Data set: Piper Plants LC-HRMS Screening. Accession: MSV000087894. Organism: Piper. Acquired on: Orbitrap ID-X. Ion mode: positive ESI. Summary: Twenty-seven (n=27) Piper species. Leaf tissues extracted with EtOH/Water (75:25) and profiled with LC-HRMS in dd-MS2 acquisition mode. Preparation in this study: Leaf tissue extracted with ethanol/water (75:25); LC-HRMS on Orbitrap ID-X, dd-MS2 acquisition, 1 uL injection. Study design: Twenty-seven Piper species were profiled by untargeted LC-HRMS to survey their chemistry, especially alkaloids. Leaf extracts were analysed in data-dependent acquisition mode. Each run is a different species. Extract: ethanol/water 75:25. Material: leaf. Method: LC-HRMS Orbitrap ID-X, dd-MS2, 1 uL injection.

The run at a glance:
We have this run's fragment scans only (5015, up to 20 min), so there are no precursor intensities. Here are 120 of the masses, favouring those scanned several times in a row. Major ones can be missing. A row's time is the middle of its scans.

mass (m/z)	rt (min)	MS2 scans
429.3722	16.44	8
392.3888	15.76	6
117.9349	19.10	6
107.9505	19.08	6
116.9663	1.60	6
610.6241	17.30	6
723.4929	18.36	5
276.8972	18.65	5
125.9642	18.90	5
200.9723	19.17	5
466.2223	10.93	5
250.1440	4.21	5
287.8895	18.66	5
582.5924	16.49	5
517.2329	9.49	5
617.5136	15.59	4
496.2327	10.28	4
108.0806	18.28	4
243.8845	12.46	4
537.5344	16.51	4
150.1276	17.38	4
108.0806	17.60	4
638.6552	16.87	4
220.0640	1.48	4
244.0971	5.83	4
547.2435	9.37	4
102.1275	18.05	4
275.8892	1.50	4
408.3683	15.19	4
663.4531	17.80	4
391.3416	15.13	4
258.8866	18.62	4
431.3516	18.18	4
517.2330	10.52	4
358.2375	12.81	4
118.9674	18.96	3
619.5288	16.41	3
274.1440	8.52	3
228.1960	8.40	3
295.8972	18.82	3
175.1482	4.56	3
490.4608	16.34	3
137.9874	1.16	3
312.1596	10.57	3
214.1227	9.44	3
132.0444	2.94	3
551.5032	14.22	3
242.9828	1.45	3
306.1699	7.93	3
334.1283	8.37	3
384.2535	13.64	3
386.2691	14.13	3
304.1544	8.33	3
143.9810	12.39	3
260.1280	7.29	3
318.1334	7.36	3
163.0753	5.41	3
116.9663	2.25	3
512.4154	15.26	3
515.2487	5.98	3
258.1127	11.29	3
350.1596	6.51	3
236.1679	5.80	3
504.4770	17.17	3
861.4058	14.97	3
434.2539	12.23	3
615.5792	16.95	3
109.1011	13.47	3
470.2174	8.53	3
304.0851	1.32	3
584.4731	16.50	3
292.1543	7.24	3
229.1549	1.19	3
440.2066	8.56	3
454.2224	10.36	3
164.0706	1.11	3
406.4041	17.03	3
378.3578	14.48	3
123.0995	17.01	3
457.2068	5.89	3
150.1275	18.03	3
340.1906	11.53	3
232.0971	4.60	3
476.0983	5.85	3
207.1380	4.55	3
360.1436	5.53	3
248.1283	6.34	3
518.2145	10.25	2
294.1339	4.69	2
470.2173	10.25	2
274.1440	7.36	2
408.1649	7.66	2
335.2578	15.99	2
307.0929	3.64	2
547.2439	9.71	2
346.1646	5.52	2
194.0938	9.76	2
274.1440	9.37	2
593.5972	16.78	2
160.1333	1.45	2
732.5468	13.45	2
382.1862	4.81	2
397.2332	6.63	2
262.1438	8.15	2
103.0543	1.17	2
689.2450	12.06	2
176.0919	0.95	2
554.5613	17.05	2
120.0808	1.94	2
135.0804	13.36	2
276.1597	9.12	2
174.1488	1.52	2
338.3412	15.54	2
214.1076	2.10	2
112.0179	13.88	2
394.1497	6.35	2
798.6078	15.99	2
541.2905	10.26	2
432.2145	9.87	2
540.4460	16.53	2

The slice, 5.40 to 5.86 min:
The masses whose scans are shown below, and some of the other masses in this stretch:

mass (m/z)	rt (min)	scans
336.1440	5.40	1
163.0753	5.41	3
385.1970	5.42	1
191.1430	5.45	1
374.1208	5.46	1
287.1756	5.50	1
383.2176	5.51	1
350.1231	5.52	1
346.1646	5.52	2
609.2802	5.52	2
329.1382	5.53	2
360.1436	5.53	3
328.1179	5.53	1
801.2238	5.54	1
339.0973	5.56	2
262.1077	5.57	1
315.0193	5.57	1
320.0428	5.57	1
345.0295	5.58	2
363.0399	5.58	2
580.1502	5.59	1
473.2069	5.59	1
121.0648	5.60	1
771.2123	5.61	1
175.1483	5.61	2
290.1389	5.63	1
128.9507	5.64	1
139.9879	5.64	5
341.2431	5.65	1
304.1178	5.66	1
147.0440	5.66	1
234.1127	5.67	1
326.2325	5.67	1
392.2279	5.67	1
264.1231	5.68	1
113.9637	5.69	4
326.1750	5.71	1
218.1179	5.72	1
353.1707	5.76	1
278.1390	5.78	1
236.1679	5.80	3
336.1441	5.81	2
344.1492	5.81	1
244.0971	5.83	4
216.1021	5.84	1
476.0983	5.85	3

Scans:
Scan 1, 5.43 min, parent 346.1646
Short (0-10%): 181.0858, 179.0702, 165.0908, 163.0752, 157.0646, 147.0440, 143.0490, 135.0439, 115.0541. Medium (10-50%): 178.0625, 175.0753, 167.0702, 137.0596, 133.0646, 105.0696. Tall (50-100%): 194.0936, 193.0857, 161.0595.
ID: Ion formula C19H24NO5+; adduct and structure open.
Fragment ions:
  m/z 194.0936 C11H14O3+•
  m/z 193.0857 C11H13O3+
  m/z 181.0858 C10H13O3+
  m/z 179.0702 C10H11O3+
  m/z 178.0625 C10H10O3+•
  m/z 175.0753 C11H11O2+
  m/z 167.0702 C9H11O3+
  m/z 165.0908 C10H13O2+
  m/z 163.0752 C10H11O2+
  m/z 161.0595 C10H9O2+
  m/z 157.0646 C11H9O+
  m/z 147.0440 C9H7O2+
  m/z 143.0490 C10H7O+
  m/z 137.0596 C8H9O2+
  m/z 135.0439 C8H7O2+
  m/z 133.0646 C9H9O+
  m/z 115.0541 C9H7+
  m/z 105.0696 C8H9+

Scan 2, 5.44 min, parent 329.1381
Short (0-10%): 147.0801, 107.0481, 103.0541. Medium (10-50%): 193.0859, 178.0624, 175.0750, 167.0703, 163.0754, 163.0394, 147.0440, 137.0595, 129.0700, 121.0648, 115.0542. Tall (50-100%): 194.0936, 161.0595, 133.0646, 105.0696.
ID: Ion formula C19H21O5+; adduct and structure open.
Fragment ions:
  m/z 194.0936 C11H14O3+•
  m/z 193.0859 C11H13O3+
  m/z 178.0624 C10H10O3+•
  m/z 175.0750 C11H11O2+
  m/z 167.0703 C9H11O3+
  m/z 163.0754 C10H11O2+
  m/z 163.0394 C9H7O3+
  m/z 161.0595 C10H9O2+
  m/z 147.0801 C10H11O+
  m/z 147.0440 C9H7O2+
  m/z 137.0595 C8H9O2+
  m/z 133.0646 C9H9O+
  m/z 129.0700 C10H9+
  m/z 121.0648 C8H9O+
  m/z 115.0542 C9H7+
  m/z 107.0481 C7H7O+
  m/z 105.0696 C8H9+
  m/z 103.0541 C8H7+

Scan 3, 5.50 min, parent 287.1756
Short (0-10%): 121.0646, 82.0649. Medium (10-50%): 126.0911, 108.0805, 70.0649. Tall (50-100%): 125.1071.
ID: C17H23N2O2+; most likely C17H22N2O2 as [M+H]+. No structure assigned.
Fragment ions:
  m/z 126.0911 C7H12NO+
  m/z 125.1071 C7H13N2+
  m/z 121.0646 C8H9O+
  m/z 108.0805 C7H10N+
  m/z 70.0649 C4H8N+

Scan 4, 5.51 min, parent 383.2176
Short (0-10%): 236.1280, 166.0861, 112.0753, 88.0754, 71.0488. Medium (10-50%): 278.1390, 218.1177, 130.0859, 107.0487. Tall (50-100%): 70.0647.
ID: Candidate ion formulas, none certain: C19H31N2O6+ 0.86. If C19H31N2O6+: fragments: 278.1390 C15H20NO4+, 236.1280 C13H18NO3+, 218.1177 C13H16NO2+, 166.0861 C9H12NO2+, 130.0859 C6H12NO2+, 112.0753 C6H10NO+, 107.0487 C7H7O+, 70.0647 C4H8N+.

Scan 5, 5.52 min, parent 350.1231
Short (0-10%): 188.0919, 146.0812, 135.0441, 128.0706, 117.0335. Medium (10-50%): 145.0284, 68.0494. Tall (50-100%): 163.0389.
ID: Ion formula C17H20NO7+; adduct and structure open.
Fragment ions:
  m/z 163.0389 C9H7O3+
  m/z 145.0284 C9H5O2+
  m/z 135.0441 C8H7O2+
  m/z 128.0706 C6H10NO2+
  m/z 68.0494 C4H6N+

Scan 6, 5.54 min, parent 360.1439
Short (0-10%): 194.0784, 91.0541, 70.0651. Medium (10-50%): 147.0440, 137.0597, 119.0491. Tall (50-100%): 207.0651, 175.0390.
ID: Ion formula C19H22NO6+; adduct and structure open. Class: Cinnamic acids and derivatives.
Fragment ions:
  m/z 207.0651 C11H11O4+
  m/z 175.0390 C10H7O3+
  m/z 147.0440 C9H7O2+
  m/z 137.0597 C8H9O2+
  m/z 119.0491 C8H7O+
  m/z 91.0541 C7H7+

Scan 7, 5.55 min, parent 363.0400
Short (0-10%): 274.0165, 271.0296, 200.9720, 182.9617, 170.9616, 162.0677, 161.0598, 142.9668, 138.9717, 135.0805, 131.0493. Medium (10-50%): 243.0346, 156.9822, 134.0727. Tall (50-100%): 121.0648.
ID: Candidate ion formulas, none certain: C14H11N4O6S+ 0.09. Fragments with one fitting formula: 121.0648 C8H9O+.

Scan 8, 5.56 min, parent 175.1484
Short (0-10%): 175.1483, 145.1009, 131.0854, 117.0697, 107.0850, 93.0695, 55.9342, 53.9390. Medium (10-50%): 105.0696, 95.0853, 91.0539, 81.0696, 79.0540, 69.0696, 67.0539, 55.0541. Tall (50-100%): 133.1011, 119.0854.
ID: Ion formula C13H19+; adduct and structure open.
Structure candidates for C13H20O [M+H-H2O]+, most likely first:
  2,5,5-trimethyl-1,3,6,7-tetrahydronaphthalen-2-ol, CC1(O)CC=C2C(=CCCC2(C)C)C1, p=12%
  CC1=CC2=CC(O)CC(C)(C)C2CC1 (in silico), p=3%
  something else, p=85%
Fragment ions:
  m/z 175.1483 C13H19+ (precursor)
  m/z 145.1009 C11H13+
  m/z 133.1011 C10H13+
  m/z 131.0854 C10H11+
  m/z 119.0854 C9H11+
  m/z 117.0697 C9H9+
  m/z 107.0850 C8H11+
  m/z 105.0696 C8H9+
  m/z 95.0853 C7H11+
  m/z 93.0695 C7H9+
  m/z 91.0539 C7H7+
  m/z 81.0696 C6H9+
  m/z 79.0540 C6H7+
  m/z 69.0696 C5H9+
  m/z 67.0539 C5H7+
  m/z 55.0541 C4H7+

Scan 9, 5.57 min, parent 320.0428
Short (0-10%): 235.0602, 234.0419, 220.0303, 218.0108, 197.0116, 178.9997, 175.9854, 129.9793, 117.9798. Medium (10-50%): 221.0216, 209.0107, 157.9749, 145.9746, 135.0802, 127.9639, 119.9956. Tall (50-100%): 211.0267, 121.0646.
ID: Fragments with one fitting formula: 135.0802 C9H11O+, 121.0646 C8H9O+.

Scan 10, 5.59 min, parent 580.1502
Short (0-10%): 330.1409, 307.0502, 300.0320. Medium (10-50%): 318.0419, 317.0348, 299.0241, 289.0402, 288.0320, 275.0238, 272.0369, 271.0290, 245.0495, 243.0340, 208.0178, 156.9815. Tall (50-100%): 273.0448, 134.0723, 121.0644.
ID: Fragments with one fitting formula: 121.0644 C8H9O+.

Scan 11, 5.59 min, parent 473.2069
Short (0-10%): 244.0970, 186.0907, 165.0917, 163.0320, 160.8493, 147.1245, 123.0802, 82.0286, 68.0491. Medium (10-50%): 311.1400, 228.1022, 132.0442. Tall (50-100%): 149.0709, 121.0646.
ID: Fragments with one fitting formula: 121.0646 C8H9O+, 82.0286 C4H4NO+.

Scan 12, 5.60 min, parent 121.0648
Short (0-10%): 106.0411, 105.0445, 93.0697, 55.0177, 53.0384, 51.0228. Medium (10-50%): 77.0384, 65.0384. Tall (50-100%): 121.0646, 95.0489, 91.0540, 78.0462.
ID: Ion formula C8H9O+; adduct and structure open.
Fragment ions:
  m/z 121.0646 C8H9O+ (precursor)
  m/z 95.0489 C6H7O+
  m/z 91.0540 C7H7+
  m/z 78.0462 C6H6+•
  m/z 77.0384 C6H5+
  m/z 65.0384 C5H5+
  m/z 53.0384 C4H5+
  m/z 51.0228 C4H3+

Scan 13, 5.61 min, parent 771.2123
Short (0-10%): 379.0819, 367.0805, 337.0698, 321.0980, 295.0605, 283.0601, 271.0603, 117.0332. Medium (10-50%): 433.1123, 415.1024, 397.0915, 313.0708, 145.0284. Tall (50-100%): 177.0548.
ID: Ion formula C37H39O18+; adduct and structure open. Class: Flavonoids.
Fragment ions:
  m/z 433.1123 C21H21O10+
  m/z 415.1024 C21H19O9+
  m/z 397.0915 C21H17O8+
  m/z 379.0819 C21H15O7+
  m/z 367.0805 C20H15O7+
  m/z 337.0698 C19H13O6+
  m/z 313.0708 C17H13O6+
  m/z 283.0601 C16H11O5+
  m/z 271.0603 C15H11O5+
  m/z 177.0548 C10H9O3+
  m/z 145.0284 C9H5O2+

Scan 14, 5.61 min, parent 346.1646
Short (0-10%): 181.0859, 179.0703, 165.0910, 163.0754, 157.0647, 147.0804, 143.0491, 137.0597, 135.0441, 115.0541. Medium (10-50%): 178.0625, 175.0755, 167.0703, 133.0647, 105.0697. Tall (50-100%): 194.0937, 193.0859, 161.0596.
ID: Ion formula C19H24NO5+; adduct and structure open.
Fragment ions:
  m/z 194.0937 C11H14O3+•
  m/z 193.0859 C11H13O3+
  m/z 181.0859 C10H13O3+
  m/z 179.0703 C10H11O3+
  m/z 178.0625 C10H10O3+•
  m/z 175.0755 C11H11O2+
  m/z 167.0703 C9H11O3+
  m/z 165.0910 C10H13O2+
  m/z 163.0754 C10H11O2+
  m/z 161.0596 C10H9O2+
  m/z 157.0647 C11H9O+
  m/z 147.0804 C10H11O+
  m/z 143.0491 C10H7O+
  m/z 137.0597 C8H9O2+
  m/z 133.0647 C9H9O+
  m/z 115.0541 C9H7+
  m/z 105.0697 C8H9+

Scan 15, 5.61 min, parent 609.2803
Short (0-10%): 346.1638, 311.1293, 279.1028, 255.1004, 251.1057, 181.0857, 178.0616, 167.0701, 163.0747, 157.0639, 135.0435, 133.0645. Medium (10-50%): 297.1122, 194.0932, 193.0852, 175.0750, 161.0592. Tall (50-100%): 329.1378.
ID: Candidate ion formulas, none certain: C33H41N2O9+ 0.25.

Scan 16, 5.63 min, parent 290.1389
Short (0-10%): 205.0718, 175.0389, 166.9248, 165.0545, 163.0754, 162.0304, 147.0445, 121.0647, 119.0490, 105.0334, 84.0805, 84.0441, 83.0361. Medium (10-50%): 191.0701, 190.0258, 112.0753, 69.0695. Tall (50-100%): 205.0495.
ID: [M+H]+ of C16H19NO4; a weak lead is COc1cc2c(cc1C=CC(=O)N1CCCCC1)OCO2 or something close to it.
Structure candidates for C16H19NO4 [M+H]+, most likely first:
  COc1cc2c(cc1C=CC(=O)N1CCCCC1)OCO2, p=40%
  COc1cc(C=CC(=O)N2CCCCC2)cc2c1OCO2, p=4%
  something else, p=56%
Fragment ions:
  m/z 205.0495 C11H9O4+
  m/z 191.0701 C11H11O3+
  m/z 190.0258 C10H6O4+•
  m/z 175.0389 C10H7O3+
  m/z 163.0754 C10H11O2+
  m/z 147.0445 C9H7O2+
  m/z 112.0753 C6H10NO+
  m/z 84.0805 C5H10N+
  m/z 69.0695 C5H9+

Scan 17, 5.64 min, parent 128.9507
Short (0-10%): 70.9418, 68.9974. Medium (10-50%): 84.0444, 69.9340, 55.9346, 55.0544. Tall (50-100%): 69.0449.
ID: Best ion formula, uncertain: C2H3Cl2O2+. The call may need more than this one scan. Much of the strong signal is not assigned to this ion.

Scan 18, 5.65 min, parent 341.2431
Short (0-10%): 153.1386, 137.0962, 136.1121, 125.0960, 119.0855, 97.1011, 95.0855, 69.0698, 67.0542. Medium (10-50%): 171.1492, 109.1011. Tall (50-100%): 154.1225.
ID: C18H33N2O4+; most likely C18H32N2O4 as [M+H]+. No structure assigned.
Fragment ions:
  m/z 171.1492 C9H19N2O+
  m/z 154.1225 C9H16NO+
  m/z 137.0962 C9H13O+
  m/z 109.1011 C8H13+

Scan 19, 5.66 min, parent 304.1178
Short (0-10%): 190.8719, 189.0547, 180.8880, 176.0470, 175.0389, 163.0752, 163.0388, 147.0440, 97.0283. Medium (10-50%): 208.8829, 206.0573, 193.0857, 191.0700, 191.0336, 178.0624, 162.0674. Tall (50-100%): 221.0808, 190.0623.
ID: Ion formula C16H18NO5+; adduct and structure open. Class: Cinnamic acids and derivatives.
Fragment ions:
  m/z 221.0808 C12H13O4+
  m/z 206.0573 C11H10O4+•
  m/z 193.0857 C11H13O3+
  m/z 191.0700 C11H11O3+
  m/z 191.0336 C10H7O4+
  m/z 190.0623 C11H10O3+•
  m/z 189.0547 C11H9O3+
  m/z 178.0624 C10H10O3+•
  m/z 163.0752 C10H11O2+
  m/z 163.0388 C9H7O3+
  m/z 162.0674 C10H10O2+•
  m/z 147.0440 C9H7O2+
  m/z 97.0283 C5H5O2+

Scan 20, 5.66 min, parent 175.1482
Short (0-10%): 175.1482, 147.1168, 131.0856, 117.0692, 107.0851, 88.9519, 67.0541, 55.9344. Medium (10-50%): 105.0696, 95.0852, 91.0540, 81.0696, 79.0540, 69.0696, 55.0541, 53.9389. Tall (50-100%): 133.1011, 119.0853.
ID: Ion formula C13H19+; adduct and structure open.
Structure candidates for C13H20O [M+H-H2O]+, most likely first:
  2,5,5-trimethyl-1,3,6,7-tetrahydronaphthalen-2-ol, CC1(O)CC=C2C(=CCCC2(C)C)C1, p=12%
  CC1=CC2=CC(O)CC(C)(C)C2CC1 (in silico), p=3%
  something else, p=85%
Fragment ions:
  m/z 175.1482 C13H19+ (precursor)
  m/z 147.1168 C11H15+
  m/z 133.1011 C10H13+
  m/z 131.0856 C10H11+
  m/z 119.0853 C9H11+
  m/z 117.0692 C9H9+
  m/z 107.0851 C8H11+
  m/z 105.0696 C8H9+
  m/z 95.0852 C7H11+
  m/z 91.0540 C7H7+
  m/z 81.0696 C6H9+
  m/z 79.0540 C6H7+
  m/z 69.0696 C5H9+
  m/z 67.0541 C5H7+
  m/z 55.0541 C4H7+

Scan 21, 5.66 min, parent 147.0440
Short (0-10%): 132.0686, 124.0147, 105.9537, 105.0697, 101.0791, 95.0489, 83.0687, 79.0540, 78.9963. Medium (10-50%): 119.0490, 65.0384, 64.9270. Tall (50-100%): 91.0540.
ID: Ion formula C9H7O2+; adduct and structure open. Possibly formed in the source.
Fragment ions:
  m/z 119.0490 C8H7O+
  m/z 91.0540 C7H7+
  m/z 65.0384 C5H5+

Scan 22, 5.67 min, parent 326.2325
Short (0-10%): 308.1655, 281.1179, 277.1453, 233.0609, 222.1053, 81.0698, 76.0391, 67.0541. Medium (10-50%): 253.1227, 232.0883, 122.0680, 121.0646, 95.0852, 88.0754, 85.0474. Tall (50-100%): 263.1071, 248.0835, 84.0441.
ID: Best ion formula, uncertain: C18H32NO4+. Much of the strong signal is not assigned to this ion.

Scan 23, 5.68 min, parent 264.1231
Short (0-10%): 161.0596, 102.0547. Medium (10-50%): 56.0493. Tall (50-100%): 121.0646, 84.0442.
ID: Ion formula C14H18NO4+; adduct and structure open.
Fragment ions:
  m/z 121.0646 C8H9O+
  m/z 102.0547 C4H8NO2+
  m/z 84.0442 C4H6NO+
  m/z 56.0493 C3H6N+

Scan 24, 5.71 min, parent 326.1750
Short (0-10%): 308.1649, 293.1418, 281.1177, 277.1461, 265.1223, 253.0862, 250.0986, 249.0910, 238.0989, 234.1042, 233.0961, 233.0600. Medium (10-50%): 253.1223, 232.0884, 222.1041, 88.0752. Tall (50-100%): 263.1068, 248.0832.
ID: Ion formula C20H24NO3+; adduct and structure open.
Fragment ions:
  m/z 308.1649 C20H22NO2+
  m/z 281.1177 C18H17O3+
  m/z 263.1068 C18H15O2+
  m/z 253.1223 C17H17O2+
  m/z 248.0832 C17H12O2+•
  m/z 233.0961 C17H13O+
  m/z 232.0884 C17H12O+•
  m/z 222.1041 C16H14O+•
  m/z 88.0752 C4H10NO+

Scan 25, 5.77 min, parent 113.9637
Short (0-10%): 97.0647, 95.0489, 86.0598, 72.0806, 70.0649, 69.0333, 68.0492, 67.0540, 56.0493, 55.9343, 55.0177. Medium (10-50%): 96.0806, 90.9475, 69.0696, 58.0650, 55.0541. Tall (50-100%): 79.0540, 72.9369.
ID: Likely iron adduct ion: FeC2H4NO+. This scan alone may not settle the call.

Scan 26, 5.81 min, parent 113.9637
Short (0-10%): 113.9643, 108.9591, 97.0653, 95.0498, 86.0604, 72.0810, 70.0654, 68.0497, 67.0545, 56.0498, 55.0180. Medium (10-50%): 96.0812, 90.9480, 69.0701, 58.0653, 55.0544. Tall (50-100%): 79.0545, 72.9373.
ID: Likely iron adduct ion: FeC2H4NO+. This scan alone may not settle the call.

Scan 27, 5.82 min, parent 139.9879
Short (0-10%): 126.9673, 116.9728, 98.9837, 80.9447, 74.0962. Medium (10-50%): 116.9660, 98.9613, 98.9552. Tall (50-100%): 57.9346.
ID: Reads as inorganic or metal-containing ion.

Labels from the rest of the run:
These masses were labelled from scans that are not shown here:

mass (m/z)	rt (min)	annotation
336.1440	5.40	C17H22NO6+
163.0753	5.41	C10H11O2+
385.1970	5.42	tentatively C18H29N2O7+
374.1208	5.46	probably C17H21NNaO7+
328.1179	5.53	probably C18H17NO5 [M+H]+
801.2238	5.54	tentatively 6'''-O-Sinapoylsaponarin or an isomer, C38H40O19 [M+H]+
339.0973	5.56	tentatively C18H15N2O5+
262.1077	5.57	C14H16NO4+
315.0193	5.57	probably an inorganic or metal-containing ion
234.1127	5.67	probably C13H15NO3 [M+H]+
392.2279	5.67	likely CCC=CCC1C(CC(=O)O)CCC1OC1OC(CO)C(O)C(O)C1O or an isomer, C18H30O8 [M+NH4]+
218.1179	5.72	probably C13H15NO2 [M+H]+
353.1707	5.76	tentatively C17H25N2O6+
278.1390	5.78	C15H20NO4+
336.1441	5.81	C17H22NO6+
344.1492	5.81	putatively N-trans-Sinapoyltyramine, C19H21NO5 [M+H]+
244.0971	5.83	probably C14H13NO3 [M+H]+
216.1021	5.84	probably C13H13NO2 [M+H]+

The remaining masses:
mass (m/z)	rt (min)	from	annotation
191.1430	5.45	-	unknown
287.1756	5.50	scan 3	probably C17H22N2O2 [M+H]+
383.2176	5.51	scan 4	unknown
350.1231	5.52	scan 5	C17H20NO7+
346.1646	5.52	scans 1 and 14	C19H24NO5+
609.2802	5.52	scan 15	unknown
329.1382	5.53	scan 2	C19H21O5+
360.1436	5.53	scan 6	C19H22NO6+
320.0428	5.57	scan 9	unknown
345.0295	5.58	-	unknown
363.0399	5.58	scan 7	unknown
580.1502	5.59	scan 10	unknown
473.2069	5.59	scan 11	unknown
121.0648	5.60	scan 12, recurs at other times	C8H9O+ (perhaps background, or a peak's tail)
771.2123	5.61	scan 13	C37H39O18+
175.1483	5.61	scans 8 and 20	C13H19+
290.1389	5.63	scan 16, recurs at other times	tentatively COc1cc2c(cc1C=CC(=O)N1CCCCC1)OCO2 or an isomer, C16H19NO4 [M+H]+ (perhaps background, or a peak's tail)
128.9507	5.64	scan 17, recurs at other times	tentatively C2H3Cl2O2+ (the spectrum may be mixed) (perhaps background, or a peak's tail)
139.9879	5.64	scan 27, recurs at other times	probably an inorganic or metal-containing ion (perhaps background, or a peak's tail)
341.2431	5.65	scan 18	probably C18H32N2O4 [M+H]+
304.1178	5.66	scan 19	C16H18NO5+
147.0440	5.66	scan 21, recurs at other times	C9H7O2+ (perhaps background, or a peak's tail)
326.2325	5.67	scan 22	tentatively C18H32NO4+ (the spectrum may be mixed)
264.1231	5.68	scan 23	C14H18NO4+
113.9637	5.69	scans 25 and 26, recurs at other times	probably an iron adduct ion (perhaps background, or a peak's tail)
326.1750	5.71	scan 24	C20H24NO3+
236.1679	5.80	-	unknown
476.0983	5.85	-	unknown